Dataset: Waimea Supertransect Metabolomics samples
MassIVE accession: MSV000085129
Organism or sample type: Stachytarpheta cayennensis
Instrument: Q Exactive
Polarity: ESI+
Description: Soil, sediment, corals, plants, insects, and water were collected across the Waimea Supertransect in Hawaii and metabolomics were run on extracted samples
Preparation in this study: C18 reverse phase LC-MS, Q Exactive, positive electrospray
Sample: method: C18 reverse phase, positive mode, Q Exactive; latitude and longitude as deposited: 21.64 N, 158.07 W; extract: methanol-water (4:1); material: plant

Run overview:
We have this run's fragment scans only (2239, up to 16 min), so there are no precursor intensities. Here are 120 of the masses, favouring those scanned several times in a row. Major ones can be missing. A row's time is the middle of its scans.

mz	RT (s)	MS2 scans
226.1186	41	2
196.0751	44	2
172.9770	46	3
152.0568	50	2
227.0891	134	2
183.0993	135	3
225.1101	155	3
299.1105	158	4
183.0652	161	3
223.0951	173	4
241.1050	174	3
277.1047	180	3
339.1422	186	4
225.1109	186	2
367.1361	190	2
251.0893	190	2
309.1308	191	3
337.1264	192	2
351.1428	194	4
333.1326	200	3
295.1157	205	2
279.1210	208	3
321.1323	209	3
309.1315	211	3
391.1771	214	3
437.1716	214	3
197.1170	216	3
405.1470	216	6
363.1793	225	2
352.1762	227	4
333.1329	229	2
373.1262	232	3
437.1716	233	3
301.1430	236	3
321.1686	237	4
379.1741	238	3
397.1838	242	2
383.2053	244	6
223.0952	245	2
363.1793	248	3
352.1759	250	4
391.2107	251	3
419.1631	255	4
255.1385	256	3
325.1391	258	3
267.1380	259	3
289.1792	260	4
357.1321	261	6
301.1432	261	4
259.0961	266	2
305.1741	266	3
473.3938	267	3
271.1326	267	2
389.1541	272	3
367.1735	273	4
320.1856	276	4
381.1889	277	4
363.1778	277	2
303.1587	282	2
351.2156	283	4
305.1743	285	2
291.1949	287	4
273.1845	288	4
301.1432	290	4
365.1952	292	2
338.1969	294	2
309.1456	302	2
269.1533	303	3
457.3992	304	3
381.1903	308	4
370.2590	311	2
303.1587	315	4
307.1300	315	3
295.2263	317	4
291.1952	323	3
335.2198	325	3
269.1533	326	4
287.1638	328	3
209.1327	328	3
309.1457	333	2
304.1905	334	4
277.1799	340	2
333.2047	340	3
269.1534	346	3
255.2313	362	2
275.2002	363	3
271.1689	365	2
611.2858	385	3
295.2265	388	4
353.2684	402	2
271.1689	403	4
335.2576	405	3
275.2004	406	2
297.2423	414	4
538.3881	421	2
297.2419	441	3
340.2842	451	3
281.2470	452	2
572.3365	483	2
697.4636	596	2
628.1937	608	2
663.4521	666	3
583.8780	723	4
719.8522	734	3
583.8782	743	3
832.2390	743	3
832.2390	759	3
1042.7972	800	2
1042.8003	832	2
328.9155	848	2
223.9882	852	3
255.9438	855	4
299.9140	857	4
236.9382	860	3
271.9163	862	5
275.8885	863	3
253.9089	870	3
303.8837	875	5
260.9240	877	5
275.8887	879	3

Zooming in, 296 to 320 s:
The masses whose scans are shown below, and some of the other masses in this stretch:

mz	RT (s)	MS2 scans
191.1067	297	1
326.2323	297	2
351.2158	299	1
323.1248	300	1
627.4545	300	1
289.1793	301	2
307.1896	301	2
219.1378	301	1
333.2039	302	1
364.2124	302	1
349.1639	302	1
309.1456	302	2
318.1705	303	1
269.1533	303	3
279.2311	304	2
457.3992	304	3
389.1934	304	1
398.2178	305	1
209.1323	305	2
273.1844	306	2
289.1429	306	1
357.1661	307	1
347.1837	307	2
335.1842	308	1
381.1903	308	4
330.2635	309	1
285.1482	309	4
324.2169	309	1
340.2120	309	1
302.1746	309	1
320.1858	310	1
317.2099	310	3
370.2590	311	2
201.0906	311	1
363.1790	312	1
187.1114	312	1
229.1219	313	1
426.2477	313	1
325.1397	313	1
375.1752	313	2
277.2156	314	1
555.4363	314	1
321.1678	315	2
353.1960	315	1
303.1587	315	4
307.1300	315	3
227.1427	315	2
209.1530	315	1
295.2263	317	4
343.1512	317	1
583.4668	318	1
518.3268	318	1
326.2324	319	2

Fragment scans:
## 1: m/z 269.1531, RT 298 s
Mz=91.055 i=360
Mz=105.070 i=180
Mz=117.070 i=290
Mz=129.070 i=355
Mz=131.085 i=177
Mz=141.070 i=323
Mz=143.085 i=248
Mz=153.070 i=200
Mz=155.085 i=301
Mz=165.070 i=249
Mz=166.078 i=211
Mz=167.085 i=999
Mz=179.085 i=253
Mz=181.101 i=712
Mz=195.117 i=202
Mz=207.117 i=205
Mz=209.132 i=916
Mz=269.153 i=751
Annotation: Composition C18H21O2+; not identified further.
Assigned peaks: 91.055 C7H7+ (C11H14O2 lost); 105.070 C8H9+ (C10H12O2 lost); 117.070 C9H9+ (C9H12O2 lost); 129.070 C10H9+ (C8H12O2 lost); 131.085 C10H11+ (C8H10O2 lost); 141.070 C11H9+ (C7H12O2 lost); 143.085 C11H11+ (C7H10O2 lost); 153.070 C12H9+ (C6H12O2 lost); 155.085 C12H11+ (C6H10O2 lost); 165.070 C13H9+ (C5H12O2 lost); 166.078 C13H10+•; 167.085 C13H11+ (C5H10O2 lost); 179.085 C14H11+ (C4H10O2 lost); 181.101 C14H13+ (C4H8O2 lost); 195.117 C15H15+ (C3H6O2 lost); 207.117 C16H15+ (C2H6O2 lost); 209.132 C16H17+ (C2H4O2 lost); 269.153 C18H21O2+ (precursor)

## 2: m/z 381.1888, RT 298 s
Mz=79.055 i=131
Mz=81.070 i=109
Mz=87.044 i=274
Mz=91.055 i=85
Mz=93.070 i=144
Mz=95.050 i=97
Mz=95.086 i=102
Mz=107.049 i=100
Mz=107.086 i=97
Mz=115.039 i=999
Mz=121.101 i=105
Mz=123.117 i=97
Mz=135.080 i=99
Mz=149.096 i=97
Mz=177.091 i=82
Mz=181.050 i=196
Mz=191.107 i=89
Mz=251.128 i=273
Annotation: Ion C20H29O7+, likely [M+H]+ of C20H28O7; structure open.
Assigned peaks: 79.055 C6H7+; 81.070 C6H9+; 87.044 C4H7O2+; 91.055 C7H7+; 93.070 C7H9+; 95.050 C6H7O+; 95.086 C7H11+; 107.049 C7H7O+; 107.086 C8H11+; 115.039 C5H7O3+; 121.101 C9H13+; 123.117 C9H15+; 135.080 C9H11O+; 149.096 C10H13O+; 177.091 C11H13O2+; 181.050 C9H9O4+; 191.107 C12H15O2+ (C8H14O5 lost); 251.128 C14H19O4+ (C6H10O3 lost)

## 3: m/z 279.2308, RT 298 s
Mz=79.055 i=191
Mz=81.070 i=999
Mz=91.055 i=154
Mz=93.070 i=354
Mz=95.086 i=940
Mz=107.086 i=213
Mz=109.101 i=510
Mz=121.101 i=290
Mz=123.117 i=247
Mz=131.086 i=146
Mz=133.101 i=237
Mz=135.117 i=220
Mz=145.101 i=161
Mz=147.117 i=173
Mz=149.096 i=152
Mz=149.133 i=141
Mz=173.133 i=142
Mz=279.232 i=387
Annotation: Composition C18H31O2+; not identified further.
Assigned peaks: 79.055 C6H7+; 81.070 C6H9+ (C12H22O2 lost); 91.055 C7H7+ (C11H24O2 lost); 93.070 C7H9+ (C11H22O2 lost); 95.086 C7H11+ (C11H20O2 lost); 107.086 C8H11+ (C10H20O2 lost); 109.101 C8H13+ (C10H18O2 lost); 121.101 C9H13+ (C9H18O2 lost); 123.117 C9H15+ (C9H16O2 lost); 131.086 C10H11+; 133.101 C10H13+ (C8H18O2 lost); 135.117 C10H15+ (C8H16O2 lost); 145.101 C11H13+; 147.117 C11H15+ (C7H16O2 lost); 149.096 C10H13O+ (C8H18O lost); 149.133 C11H17+ (C7H14O2 lost); 279.232 C18H31O2+ (precursor)

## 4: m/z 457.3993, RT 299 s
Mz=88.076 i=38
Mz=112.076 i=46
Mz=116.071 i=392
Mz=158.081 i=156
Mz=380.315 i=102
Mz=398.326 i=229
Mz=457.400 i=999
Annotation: Composition C26H53N2O4+; not identified further.
Assigned peaks: 88.076 C4H10NO+; 112.076 C6H10NO+; 116.071 C5H10NO2+; 158.081 C7H12NO3+; 380.315 C23H42NO3+; 398.326 C23H44NO4+ (C3H9N lost); 457.400 C26H53N2O4+ (precursor)

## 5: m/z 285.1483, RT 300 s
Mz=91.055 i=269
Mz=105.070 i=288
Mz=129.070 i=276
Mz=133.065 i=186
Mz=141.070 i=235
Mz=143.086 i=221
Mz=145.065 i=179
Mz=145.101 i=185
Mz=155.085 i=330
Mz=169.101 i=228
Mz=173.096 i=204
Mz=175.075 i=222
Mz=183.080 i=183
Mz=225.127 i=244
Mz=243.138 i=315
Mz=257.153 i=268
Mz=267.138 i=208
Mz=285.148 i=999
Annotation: Composition C18H21O3+; not identified further.
Assigned peaks: 91.055 C7H7+ (C11H14O3 lost); 105.070 C8H9+ (C10H12O3 lost); 129.070 C10H9+ (C8H12O3 lost); 133.065 C9H9O+ (C9H12O2 lost); 141.070 C11H9+ (C7H12O3 lost); 143.086 C11H11+ (C7H10O3 lost); 145.065 C10H9O+ (C8H12O2 lost); 145.101 C11H13+ (C7H8O3 lost); 155.085 C12H11+ (C6H10O3 lost); 169.101 C13H13+ (C5H8O3 lost); 173.096 C12H13O+ (C6H8O2 lost); 175.075 C11H11O2+ (C7H10O lost); 183.080 C13H11O+ (C5H10O2 lost); 225.127 C16H17O+ (C2H4O2 lost); 243.138 C16H19O2+ (C2H2O lost); 257.153 C17H21O2+ (CO lost); 267.138 C18H19O2+ (H2O lost); 285.148 C18H21O3+ (precursor)

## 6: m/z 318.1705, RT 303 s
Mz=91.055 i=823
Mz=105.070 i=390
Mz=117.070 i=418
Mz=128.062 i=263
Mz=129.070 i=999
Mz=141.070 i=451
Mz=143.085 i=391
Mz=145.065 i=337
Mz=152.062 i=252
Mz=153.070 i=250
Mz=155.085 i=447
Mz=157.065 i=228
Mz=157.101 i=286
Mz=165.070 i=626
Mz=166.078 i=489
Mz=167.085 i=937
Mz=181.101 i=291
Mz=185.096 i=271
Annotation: Ion C18H24NO4+, likely [M+NH4]+ of C18H20O4; structure open.
Assigned peaks: 91.055 C7H7+; 105.070 C8H9+; 117.070 C9H9+; 128.062 C10H8+•; 129.070 C10H9+ (C8H15NO4 lost); 141.070 C11H9+ (C7H15NO4 lost); 143.085 C11H11+ (C7H13NO4 lost); 145.065 C10H9O+ (C8H15NO3 lost); 152.062 C12H8+•; 153.070 C12H9+ (C6H15NO4 lost); 155.085 C12H11+ (C6H13NO4 lost); 157.065 C11H9O+ (C7H15NO3 lost); 157.101 C12H13+ (C6H11NO4 lost); 165.070 C13H9+; 166.078 C13H10+•; 167.085 C13H11+ (C5H13NO4 lost); 181.101 C14H13+ (C4H11NO4 lost); 185.096 C13H13O+ (C5H11NO3 lost)
Possible structures for C18H20O4 [M+NH4]+ (probability): 1,3-Diacetoxy-4,6,12-tetradecatriene-8,10-diyne, CC=CC#CC#CC=CC=CC(CCOC(C)=O)OC(C)=O (0.10); CC(=O)OC1CCCC(C=CC=CC#CC#CC2OC2C)O1 (in silico) (0.04); something else (0.86)

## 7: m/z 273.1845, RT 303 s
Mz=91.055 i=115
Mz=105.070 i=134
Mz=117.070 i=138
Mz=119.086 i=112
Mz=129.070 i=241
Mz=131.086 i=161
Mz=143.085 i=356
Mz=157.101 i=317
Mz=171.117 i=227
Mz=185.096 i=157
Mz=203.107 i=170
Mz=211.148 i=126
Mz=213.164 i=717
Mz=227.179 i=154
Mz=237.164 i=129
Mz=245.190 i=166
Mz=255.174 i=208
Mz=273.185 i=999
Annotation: Composition C18H25O2+; not identified further.
Assigned peaks: 91.055 C7H7+ (C11H18O2 lost); 105.070 C8H9+ (C10H16O2 lost); 117.070 C9H9+ (C9H16O2 lost); 119.086 C9H11+ (C9H14O2 lost); 129.070 C10H9+ (C8H16O2 lost); 131.086 C10H11+ (C8H14O2 lost); 143.085 C11H11+ (C7H14O2 lost); 157.101 C12H13+ (C6H12O2 lost); 171.117 C13H15+ (C5H10O2 lost); 185.096 C13H13O+ (C5H12O lost); 203.107 C13H15O2+ (C5H10 lost); 211.148 C16H19+ (C2H6O2 lost); 213.164 C16H21+ (C2H4O2 lost); 227.179 C17H23+ (CH2O2 lost); 237.164 C18H21+ (2 H2O lost); 245.190 C17H25O+ (CO lost); 255.174 C18H23O+ (H2O lost); 273.185 C18H25O2+ (precursor)

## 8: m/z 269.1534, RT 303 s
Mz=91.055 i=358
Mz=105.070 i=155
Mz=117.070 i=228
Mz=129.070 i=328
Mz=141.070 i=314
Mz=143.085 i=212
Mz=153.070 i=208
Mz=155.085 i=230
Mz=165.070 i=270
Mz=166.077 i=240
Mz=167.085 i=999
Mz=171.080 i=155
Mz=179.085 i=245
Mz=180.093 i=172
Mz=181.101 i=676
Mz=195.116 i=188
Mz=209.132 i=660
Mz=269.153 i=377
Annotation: Composition C18H21O2+; not identified further.
Assigned peaks: 91.055 C7H7+ (C11H14O2 lost); 105.070 C8H9+ (C10H12O2 lost); 117.070 C9H9+ (C9H12O2 lost); 129.070 C10H9+ (C8H12O2 lost); 141.070 C11H9+ (C7H12O2 lost); 143.085 C11H11+ (C7H10O2 lost); 153.070 C12H9+ (C6H12O2 lost); 155.085 C12H11+ (C6H10O2 lost); 165.070 C13H9+ (C5H12O2 lost); 166.077 C13H10+•; 167.085 C13H11+ (C5H10O2 lost); 171.080 C12H11O+ (C6H10O lost); 179.085 C14H11+ (C4H10O2 lost); 180.093 C14H12+•; 181.101 C14H13+ (C4H8O2 lost); 195.116 C15H15+ (C3H6O2 lost); 209.132 C16H17+ (C2H4O2 lost); 269.153 C18H21O2+ (precursor)

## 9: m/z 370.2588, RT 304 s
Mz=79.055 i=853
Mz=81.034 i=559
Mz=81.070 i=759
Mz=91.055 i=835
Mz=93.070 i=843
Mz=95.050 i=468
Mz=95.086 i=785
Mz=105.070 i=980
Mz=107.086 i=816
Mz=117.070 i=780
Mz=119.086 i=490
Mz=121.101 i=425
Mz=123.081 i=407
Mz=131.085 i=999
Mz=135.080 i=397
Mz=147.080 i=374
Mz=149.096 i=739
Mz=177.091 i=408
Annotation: Ion C20H36NO5+, likely [M+NH4]+ of C20H32O5; structure open.
Assigned peaks: 79.055 C6H7+; 81.034 C5H5O+; 81.070 C6H9+; 91.055 C7H7+; 93.070 C7H9+; 95.050 C6H7O+; 95.086 C7H11+; 105.070 C8H9+; 107.086 C8H11+; 117.070 C9H9+; 119.086 C9H11+; 121.101 C9H13+; 123.081 C8H11O+; 131.085 C10H11+; 135.080 C9H11O+; 147.080 C10H11O+; 149.096 C10H13O+; 177.091 C11H13O2+
Possible structures for C20H32O5 [M+NH4]+ (probability): PGI2, CCCCCC(O)C=CC1C(O)CC2OC(=CCCCC(=O)O)CC21 (0.11); Thromboxane A2, CCCCCC(O)C=CC1OC2CC(O2)C1CC=CCCCC(=O)O (0.07); something else (0.82)

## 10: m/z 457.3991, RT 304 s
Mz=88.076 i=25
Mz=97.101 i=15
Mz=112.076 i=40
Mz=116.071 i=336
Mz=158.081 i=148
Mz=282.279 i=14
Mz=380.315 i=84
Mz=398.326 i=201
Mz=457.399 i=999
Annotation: Composition C26H53N2O4+; not identified further.
Assigned peaks: 88.076 C4H10NO+; 97.101 C7H13+; 112.076 C6H10NO+; 116.071 C5H10NO2+; 158.081 C7H12NO3+; 282.279 C18H36NO+ (C8H17NO3 lost); 380.315 C23H42NO3+; 398.326 C23H44NO4+ (C3H9N lost); 457.399 C26H53N2O4+ (precursor)

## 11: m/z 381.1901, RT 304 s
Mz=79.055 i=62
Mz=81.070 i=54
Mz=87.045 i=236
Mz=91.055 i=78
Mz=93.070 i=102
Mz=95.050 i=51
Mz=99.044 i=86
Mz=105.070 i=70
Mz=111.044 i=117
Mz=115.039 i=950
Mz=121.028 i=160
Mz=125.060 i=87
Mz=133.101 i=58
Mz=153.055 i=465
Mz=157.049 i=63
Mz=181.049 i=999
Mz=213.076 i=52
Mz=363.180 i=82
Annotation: Ion C20H29O7+, likely [M+H]+ of C20H28O7; structure open.
Assigned peaks: 79.055 C6H7+; 81.070 C6H9+; 87.045 C4H7O2+; 91.055 C7H7+; 93.070 C7H9+; 95.050 C6H7O+; 99.044 C5H7O2+; 105.070 C8H9+; 111.044 C6H7O2+; 115.039 C5H7O3+; 121.028 C7H5O2+; 125.060 C7H9O2+; 133.101 C10H13+; 153.055 C8H9O3+; 157.049 C7H9O4+; 181.049 C9H9O4+; 213.076 C10H13O5+ (C10H16O2 lost); 363.180 C20H27O6+ (H2O lost)

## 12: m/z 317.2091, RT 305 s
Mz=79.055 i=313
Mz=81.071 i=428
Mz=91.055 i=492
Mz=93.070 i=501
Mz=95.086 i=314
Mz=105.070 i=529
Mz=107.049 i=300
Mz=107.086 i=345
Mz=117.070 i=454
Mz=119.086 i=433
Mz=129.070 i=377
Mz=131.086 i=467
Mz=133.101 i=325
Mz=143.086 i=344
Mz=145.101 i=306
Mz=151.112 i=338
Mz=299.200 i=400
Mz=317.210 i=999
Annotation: Composition C18H30NaO3+; not identified further. This ion alone may not settle the call.
Assigned peaks: 79.055 C6H7+; 81.071 C6H9+; 91.055 C7H7+; 93.070 C7H9+; 95.086 C7H11+; 105.070 C8H9+; 107.049 C7H7O+; 107.086 C8H11+; 117.070 C9H9+; 119.086 C9H11+ (C9H19NaO3 lost); 129.070 C10H9+; 131.086 C10H11+; 133.101 C10H13+ (C8H17NaO3 lost); 143.086 C11H11+; 145.101 C11H13+; 151.112 C10H15O+ (C8H15NaO2 lost); 299.200 C18H28NaO2+ (H2O lost); 317.210 C18H30NaO3+ (precursor)

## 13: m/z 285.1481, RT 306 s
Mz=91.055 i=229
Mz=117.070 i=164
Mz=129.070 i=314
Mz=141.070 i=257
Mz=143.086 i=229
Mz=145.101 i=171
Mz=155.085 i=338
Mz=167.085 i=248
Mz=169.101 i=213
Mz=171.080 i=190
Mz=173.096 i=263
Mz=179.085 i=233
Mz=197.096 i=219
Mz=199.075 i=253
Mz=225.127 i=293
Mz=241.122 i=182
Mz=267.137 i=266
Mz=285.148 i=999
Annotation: Composition C18H21O3+; not identified further.
Assigned peaks: 91.055 C7H7+ (C11H14O3 lost); 117.070 C9H9+ (C9H12O3 lost); 129.070 C10H9+ (C8H12O3 lost); 141.070 C11H9+ (C7H12O3 lost); 143.086 C11H11+ (C7H10O3 lost); 145.101 C11H13+ (C7H8O3 lost); 155.085 C12H11+ (C6H10O3 lost); 167.085 C13H11+ (C5H10O3 lost); 169.101 C13H13+ (C5H8O3 lost); 171.080 C12H11O+ (C6H10O2 lost); 173.096 C12H13O+ (C6H8O2 lost); 179.085 C14H11+ (C4H10O3 lost); 197.096 C14H13O+ (C4H8O2 lost); 199.075 C13H11O2+ (C5H10O lost); 225.127 C16H17O+ (C2H4O2 lost); 241.122 C16H17O2+ (C2H4O lost); 267.137 C18H19O2+ (H2O lost); 285.148 C18H21O3+ (precursor)

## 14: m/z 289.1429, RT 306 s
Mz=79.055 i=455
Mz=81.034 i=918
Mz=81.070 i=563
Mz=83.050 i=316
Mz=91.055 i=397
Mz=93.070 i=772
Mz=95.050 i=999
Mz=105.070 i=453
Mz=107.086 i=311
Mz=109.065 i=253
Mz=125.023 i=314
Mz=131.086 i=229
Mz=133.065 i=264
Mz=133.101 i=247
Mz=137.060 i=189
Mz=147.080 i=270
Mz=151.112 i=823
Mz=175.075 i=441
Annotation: Composition C17H21O4+; not identified further.
Assigned peaks: 79.055 C6H7+; 81.034 C5H5O+; 81.070 C6H9+; 83.050 C5H7O+; 91.055 C7H7+ (C10H14O4 lost); 93.070 C7H9+ (C10H12O4 lost); 95.050 C6H7O+ (C11H14O3 lost); 105.070 C8H9+ (C9H12O4 lost); 107.086 C8H11+ (C9H10O4 lost); 109.065 C7H9O+ (C10H12O3 lost); 125.023 C6H5O3+ (C11H16O lost); 131.086 C10H11+ (C7H10O4 lost); 133.065 C9H9O+ (C8H12O3 lost); 133.101 C10H13+ (C7H8O4 lost); 137.060 C8H9O2+ (C9H12O2 lost); 147.080 C10H11O+ (C7H10O3 lost); 151.112 C10H15O+ (C7H6O3 lost); 175.075 C11H11O2+ (C6H10O2 lost)

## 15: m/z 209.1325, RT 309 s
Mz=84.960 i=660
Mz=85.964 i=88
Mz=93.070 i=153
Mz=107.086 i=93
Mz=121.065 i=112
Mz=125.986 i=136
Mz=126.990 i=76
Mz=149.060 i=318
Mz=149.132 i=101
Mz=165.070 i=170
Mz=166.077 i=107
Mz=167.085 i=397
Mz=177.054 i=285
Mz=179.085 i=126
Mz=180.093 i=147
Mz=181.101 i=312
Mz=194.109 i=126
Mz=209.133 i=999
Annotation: Reads as calcium adduct ion (CaC10H21N2+).

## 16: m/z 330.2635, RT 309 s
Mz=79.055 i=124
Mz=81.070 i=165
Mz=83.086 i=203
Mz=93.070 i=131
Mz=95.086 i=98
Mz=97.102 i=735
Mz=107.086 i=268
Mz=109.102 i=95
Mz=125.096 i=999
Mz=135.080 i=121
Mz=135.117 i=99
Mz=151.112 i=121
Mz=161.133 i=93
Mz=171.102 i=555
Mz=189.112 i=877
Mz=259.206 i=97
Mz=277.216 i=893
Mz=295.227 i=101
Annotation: Composition C18H36NO4+; not identified further.
Assigned peaks: 79.055 C6H7+; 81.070 C6H9+; 83.086 C6H11+; 93.070 C7H9+; 95.086 C7H11+; 97.102 C7H13+; 107.086 C8H11+; 109.102 C8H13+; 125.096 C8H13O+; 135.080 C9H11O+; 135.117 C10H15+; 151.112 C10H15O+; 161.133 C12H17+; 171.102 C9H15O3+ (C9H21NO lost); 189.112 C9H17O4+ (C9H19N lost); 259.206 C18H27O+; 277.216 C18H29O2+ (2 H2O + NH3 lost); 295.227 C18H31O3+ (H2O + NH3 lost)

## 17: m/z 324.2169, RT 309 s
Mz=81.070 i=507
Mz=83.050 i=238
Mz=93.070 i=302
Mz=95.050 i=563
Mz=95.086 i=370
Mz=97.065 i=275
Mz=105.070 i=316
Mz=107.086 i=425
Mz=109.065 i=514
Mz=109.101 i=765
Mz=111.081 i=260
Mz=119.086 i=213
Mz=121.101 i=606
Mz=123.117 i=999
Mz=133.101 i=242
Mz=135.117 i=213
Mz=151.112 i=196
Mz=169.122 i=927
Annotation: Composition C18H30NO4+; not identified further.
Assigned peaks: 81.070 C6H9+; 83.050 C5H7O+; 93.070 C7H9+; 95.050 C6H7O+; 95.086 C7H11+; 97.065 C6H9O+; 105.070 C8H9+; 107.086 C8H11+; 109.065 C7H9O+; 109.101 C8H13+; 111.081 C7H11O+; 119.086 C9H11+; 121.101 C9H13+; 123.117 C9H15+; 133.101 C10H13+ (C8H17NO4 lost); 135.117 C10H15+ (C8H15NO4 lost); 151.112 C10H15O+ (C8H15NO3 lost); 169.122 C10H17O2+ (C8H13NO2 lost)

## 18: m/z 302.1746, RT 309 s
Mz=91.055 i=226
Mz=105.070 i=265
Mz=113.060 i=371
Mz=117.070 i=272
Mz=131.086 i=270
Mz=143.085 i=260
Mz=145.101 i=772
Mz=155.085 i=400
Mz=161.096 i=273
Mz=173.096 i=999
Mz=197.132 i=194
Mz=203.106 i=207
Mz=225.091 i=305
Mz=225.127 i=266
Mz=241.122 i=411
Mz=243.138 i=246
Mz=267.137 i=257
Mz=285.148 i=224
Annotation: Composition C18H24NO3+; not identified further.
Assigned peaks: 91.055 C7H7+; 105.070 C8H9+ (C10H15NO3 lost); 113.060 C6H9O2+ (C12H15NO lost); 117.070 C9H9+ (C9H15NO3 lost); 131.086 C10H11+ (C8H13NO3 lost); 143.085 C11H11+ (C7H13NO3 lost); 145.101 C11H13+ (C7H11NO3 lost); 155.085 C12H11+ (C6H13NO3 lost); 161.096 C11H13O+ (C7H11NO2 lost); 173.096 C12H13O+ (C6H11NO2 lost); 197.132 C15H17+ (C3H7NO3 lost); 203.106 C13H15O2+ (C5H9NO lost); 225.091 C15H13O2+; 225.127 C16H17O+ (C2H7NO2 lost); 241.122 C16H17O2+ (C2H7NO lost); 243.138 C16H19O2+ (C2H5NO lost); 267.137 C18H19O2+ (H2O + NH3 lost); 285.148 C18H21O3+ (NH3 lost)

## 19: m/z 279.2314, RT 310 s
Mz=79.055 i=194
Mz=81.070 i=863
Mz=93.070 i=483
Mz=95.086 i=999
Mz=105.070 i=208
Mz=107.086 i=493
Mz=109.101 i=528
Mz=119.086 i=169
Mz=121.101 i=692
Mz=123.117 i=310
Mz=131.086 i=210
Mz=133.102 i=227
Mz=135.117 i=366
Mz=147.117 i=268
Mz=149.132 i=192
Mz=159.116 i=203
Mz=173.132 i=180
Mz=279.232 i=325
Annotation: Likely the lipid FA 18:3 (C18H30O2, [M+H]+).
Assigned peaks: 79.055 C6H7+; 81.070 C6H9+ (C12H22O2 lost); 93.070 C7H9+ (C11H22O2 lost); 95.086 C7H11+ (C11H20O2 lost); 105.070 C8H9+ (C10H22O2 lost); 107.086 C8H11+ (C10H20O2 lost); 109.101 C8H13+ (C10H18O2 lost); 119.086 C9H11+ (C9H20O2 lost); 121.101 C9H13+ (C9H18O2 lost); 123.117 C9H15+ (C9H16O2 lost); 131.086 C10H11+; 133.102 C10H13+ (C8H18O2 lost); 135.117 C10H15+ (C8H16O2 lost); 147.117 C11H15+ (C7H16O2 lost); 149.132 C11H17+ (C7H14O2 lost); 279.232 C18H31O2+ (precursor)

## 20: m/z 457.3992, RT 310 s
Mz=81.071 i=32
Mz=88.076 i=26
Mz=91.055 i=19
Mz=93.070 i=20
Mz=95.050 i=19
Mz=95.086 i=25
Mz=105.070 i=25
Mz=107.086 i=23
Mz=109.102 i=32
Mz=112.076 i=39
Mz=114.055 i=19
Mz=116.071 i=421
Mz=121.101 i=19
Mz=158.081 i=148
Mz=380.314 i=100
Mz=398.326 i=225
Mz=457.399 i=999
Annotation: Composition C26H53N2O4+; not identified further.
Assigned peaks: 81.071 C6H9+; 88.076 C4H10NO+; 91.055 C7H7+; 93.070 C7H9+; 95.050 C6H7O+; 95.086 C7H11+; 105.070 C8H9+; 107.086 C8H11+; 109.102 C8H13+; 112.076 C6H10NO+; 114.055 C5H8NO2+; 116.071 C5H10NO2+; 121.101 C9H13+; 158.081 C7H12NO3+; 380.314 C23H42NO3+; 398.326 C23H44NO4+ (C3H9N lost); 457.399 C26H53N2O4+ (precursor)

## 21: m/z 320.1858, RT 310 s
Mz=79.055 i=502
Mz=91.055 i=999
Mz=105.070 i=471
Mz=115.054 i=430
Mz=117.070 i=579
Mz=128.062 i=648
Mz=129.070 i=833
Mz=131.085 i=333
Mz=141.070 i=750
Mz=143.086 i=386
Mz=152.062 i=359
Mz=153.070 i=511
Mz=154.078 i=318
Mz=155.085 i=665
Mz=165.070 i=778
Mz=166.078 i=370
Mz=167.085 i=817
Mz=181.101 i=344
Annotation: Best ion formula, uncertain: C18H26NO4+.
Assigned peaks: 79.055 C6H7+; 91.055 C7H7+; 105.070 C8H9+; 115.054 C9H7+; 117.070 C9H9+; 128.062 C10H8+•; 129.070 C10H9+ (C8H17NO4 lost); 131.085 C10H11+ (C8H15NO4 lost); 141.070 C11H9+ (C7H17NO4 lost); 143.086 C11H11+ (C7H15NO4 lost); 152.062 C12H8+•; 153.070 C12H9+; 154.078 C12H10+•; 155.085 C12H11+ (C6H15NO4 lost); 165.070 C13H9+; 166.078 C13H10+•; 167.085 C13H11+

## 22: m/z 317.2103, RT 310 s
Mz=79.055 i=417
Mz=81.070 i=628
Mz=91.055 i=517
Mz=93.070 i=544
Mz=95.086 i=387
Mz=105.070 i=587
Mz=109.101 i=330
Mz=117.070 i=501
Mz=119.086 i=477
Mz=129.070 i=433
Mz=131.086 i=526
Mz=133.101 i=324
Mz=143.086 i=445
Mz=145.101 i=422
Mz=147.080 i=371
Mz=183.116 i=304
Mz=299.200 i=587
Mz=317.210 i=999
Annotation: Composition C20H29O3+; not identified further.
Assigned peaks: 79.055 C6H7+; 81.070 C6H9+; 91.055 C7H7+; 93.070 C7H9+; 95.086 C7H11+; 105.070 C8H9+; 109.101 C8H13+; 117.070 C9H9+; 119.086 C9H11+ (C11H18O3 lost); 129.070 C10H9+ (C10H20O3 lost); 131.086 C10H11+ (C10H18O3 lost); 133.101 C10H13+ (C10H16O3 lost); 143.086 C11H11+ (C9H18O3 lost); 145.101 C11H13+ (C9H16O3 lost); 147.080 C10H11O+ (C10H18O2 lost); 183.116 C14H15+ (C6H14O3 lost); 299.200 C20H27O2+ (H2O lost); 317.210 C20H29O3+ (precursor)
Possible structures (probability): 15-deoxy-PGJ2, CCCCCC=CC=C1C(=O)C=CC1CC=CCCCC(=O)O as [M+H]+ (0.14); CC(C)c1ccc2c(c1)C(O)CC1C(C)(C(=O)O)CCCC21C as [M+H]+ (0.10); Prostaglandin J2, CCCCCC(O)C=CC1C(=O)C=CC1CC=CCCCC(=O)O as [M+H-H2O]+ (0.07); 12-deoxy-J2-IsoP, CCCCCC=CCC=CC=C1C(=O)C=CC1CCCC(=O)O as [M+H]+ (0.04); something else (0.65)

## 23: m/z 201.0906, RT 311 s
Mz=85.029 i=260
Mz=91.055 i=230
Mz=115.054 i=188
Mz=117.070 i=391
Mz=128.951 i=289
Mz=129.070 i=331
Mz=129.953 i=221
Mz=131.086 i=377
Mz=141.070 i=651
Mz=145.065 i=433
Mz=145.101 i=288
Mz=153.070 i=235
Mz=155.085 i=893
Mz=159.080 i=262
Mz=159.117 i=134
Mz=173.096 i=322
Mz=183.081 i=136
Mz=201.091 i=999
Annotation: Composition C13H13O2+; not identified further.
Assigned peaks: 85.029 C4H5O2+ (C9H8 lost); 91.055 C7H7+ (C6H6O2 lost); 115.054 C9H7+ (C4H6O2 lost); 117.070 C9H9+ (C4H4O2 lost); 129.070 C10H9+ (C3H4O2 lost); 131.086 C10H11+ (C3H2O2 lost); 141.070 C11H9+ (C2H4O2 lost); 145.065 C10H9O+ (C3H4O lost); 145.101 C11H13+ (C2O2 lost); 153.070 C12H9+ (CH4O2 lost); 155.085 C12H11+ (CH2O2 lost); 159.080 C11H11O+ (C2H2O lost); 173.096 C12H13O+ (CO lost); 183.081 C13H11O+ (H2O lost); 201.091 C13H13O2+ (precursor)

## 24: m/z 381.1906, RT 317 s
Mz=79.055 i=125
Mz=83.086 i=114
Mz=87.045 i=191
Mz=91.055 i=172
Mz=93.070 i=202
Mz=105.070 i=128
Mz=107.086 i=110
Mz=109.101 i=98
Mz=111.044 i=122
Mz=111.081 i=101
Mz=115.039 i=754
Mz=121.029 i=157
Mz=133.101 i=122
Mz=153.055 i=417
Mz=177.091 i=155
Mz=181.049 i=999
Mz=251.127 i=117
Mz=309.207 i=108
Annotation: Ion C20H29O7+, likely [M+H]+ of C20H28O7; structure open.
Assigned peaks: 79.055 C6H7+; 83.086 C6H11+; 87.045 C4H7O2+; 91.055 C7H7+; 93.070 C7H9+; 105.070 C8H9+; 107.086 C8H11+; 109.101 C8H13+; 111.044 C6H7O2+; 111.081 C7H11O+; 115.039 C5H7O3+; 121.029 C7H5O2+; 133.101 C10H13+; 153.055 C8H9O3+; 177.091 C11H13O2+; 181.049 C9H9O4+; 251.127 C14H19O4+ (C6H10O3 lost); 309.207 C18H29O4+ (C2O3 lost)

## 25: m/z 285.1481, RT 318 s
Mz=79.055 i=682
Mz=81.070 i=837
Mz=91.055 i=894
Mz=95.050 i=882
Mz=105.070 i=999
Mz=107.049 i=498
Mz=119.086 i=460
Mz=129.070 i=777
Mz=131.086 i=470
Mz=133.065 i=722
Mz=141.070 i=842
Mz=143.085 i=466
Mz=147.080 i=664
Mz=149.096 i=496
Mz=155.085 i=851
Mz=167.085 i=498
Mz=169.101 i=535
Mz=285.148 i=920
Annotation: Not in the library, but it fragments like trenbolone acetate (CC(=O)OC1CCC2C3CCC4=CC(=O)CCC4=C3C=CC12C) offset by -28.0313 = -C2H4. Likely C18H20O3, observed as [M+H]+. Treat the relationship as a lead only.
Assigned peaks: 79.055 C6H7+; 81.070 C6H9+; 91.055 C7H7+ (C11H14O3 lost); 95.050 C6H7O+ (C12H14O2 lost); 105.070 C8H9+ (C10H12O3 lost); 107.049 C7H7O+ (C11H14O2 lost); 129.070 C10H9+ (C8H12O3 lost); 131.086 C10H11+ (C8H10O3 lost); 133.065 C9H9O+ (C9H12O2 lost); 141.070 C11H9+ (C7H12O3 lost); 143.085 C11H11+ (C7H10O3 lost); 155.085 C12H11+ (C6H10O3 lost); 167.085 C13H11+ (C5H10O3 lost); 169.101 C13H13+ (C5H8O3 lost); 285.148 C18H21O3+ (precursor)

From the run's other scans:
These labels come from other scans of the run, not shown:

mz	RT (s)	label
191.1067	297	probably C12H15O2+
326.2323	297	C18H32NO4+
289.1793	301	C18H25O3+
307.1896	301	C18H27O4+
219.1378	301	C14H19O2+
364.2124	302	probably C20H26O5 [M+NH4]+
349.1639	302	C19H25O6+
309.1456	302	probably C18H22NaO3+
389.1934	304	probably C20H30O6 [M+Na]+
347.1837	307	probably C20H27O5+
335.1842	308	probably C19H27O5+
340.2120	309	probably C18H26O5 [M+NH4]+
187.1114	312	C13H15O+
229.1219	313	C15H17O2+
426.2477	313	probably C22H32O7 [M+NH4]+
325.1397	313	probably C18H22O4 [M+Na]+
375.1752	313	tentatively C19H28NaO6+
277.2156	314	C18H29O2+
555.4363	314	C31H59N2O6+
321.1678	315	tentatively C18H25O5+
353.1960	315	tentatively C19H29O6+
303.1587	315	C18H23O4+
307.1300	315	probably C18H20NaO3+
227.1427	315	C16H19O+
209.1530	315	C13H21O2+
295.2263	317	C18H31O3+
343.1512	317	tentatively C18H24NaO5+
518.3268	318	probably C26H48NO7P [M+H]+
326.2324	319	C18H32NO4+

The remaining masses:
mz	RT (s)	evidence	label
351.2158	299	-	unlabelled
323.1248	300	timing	probably [M+Na]+ of the molecule that gives 318.1705 (C18H20O4)
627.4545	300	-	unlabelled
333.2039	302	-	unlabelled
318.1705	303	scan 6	probably C18H20O4 [M+NH4]+
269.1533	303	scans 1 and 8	C18H21O2+
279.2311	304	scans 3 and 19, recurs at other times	likely FA 18:3, C18H30O2 [M+H]+ (perhaps background, or a peak's tail)
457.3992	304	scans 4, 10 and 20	C26H53N2O4+
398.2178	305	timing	probably [M+NH4]+ of the molecule that gives 381.1903 (C20H28O7)
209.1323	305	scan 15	probably a calcium adduct ion
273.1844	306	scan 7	C18H25O2+
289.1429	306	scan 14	C17H21O4+
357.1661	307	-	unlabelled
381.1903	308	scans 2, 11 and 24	probably C20H28O7 [M+H]+
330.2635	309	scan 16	C18H36NO4+
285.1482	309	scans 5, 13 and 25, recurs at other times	probably C18H20O3 [M+H]+ (perhaps background, or a peak's tail)
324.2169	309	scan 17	C18H30NO4+
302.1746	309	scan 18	C18H24NO3+
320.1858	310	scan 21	tentatively C18H26NO4+
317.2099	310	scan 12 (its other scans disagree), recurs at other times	probably C18H30NaO3+ (perhaps background, or a peak's tail)
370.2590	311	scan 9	probably C20H32O5 [M+NH4]+
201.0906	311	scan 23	C13H13O2+
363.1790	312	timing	probably [M+H-H2O]+ of the molecule that gives 381.1903 (C20H28O7)
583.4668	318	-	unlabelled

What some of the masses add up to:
- At 303 s, 2 masses probably come from one molecule, C18H20O4: 318.1705 [M+NH4]+ and 323.1248 [M+Na]+.
- At 308 s, 3 masses probably come from one molecule, C20H28O7: 381.1903 [M+H]+, 398.2178 [M+NH4]+ and 363.1790 [M+H-H2O]+.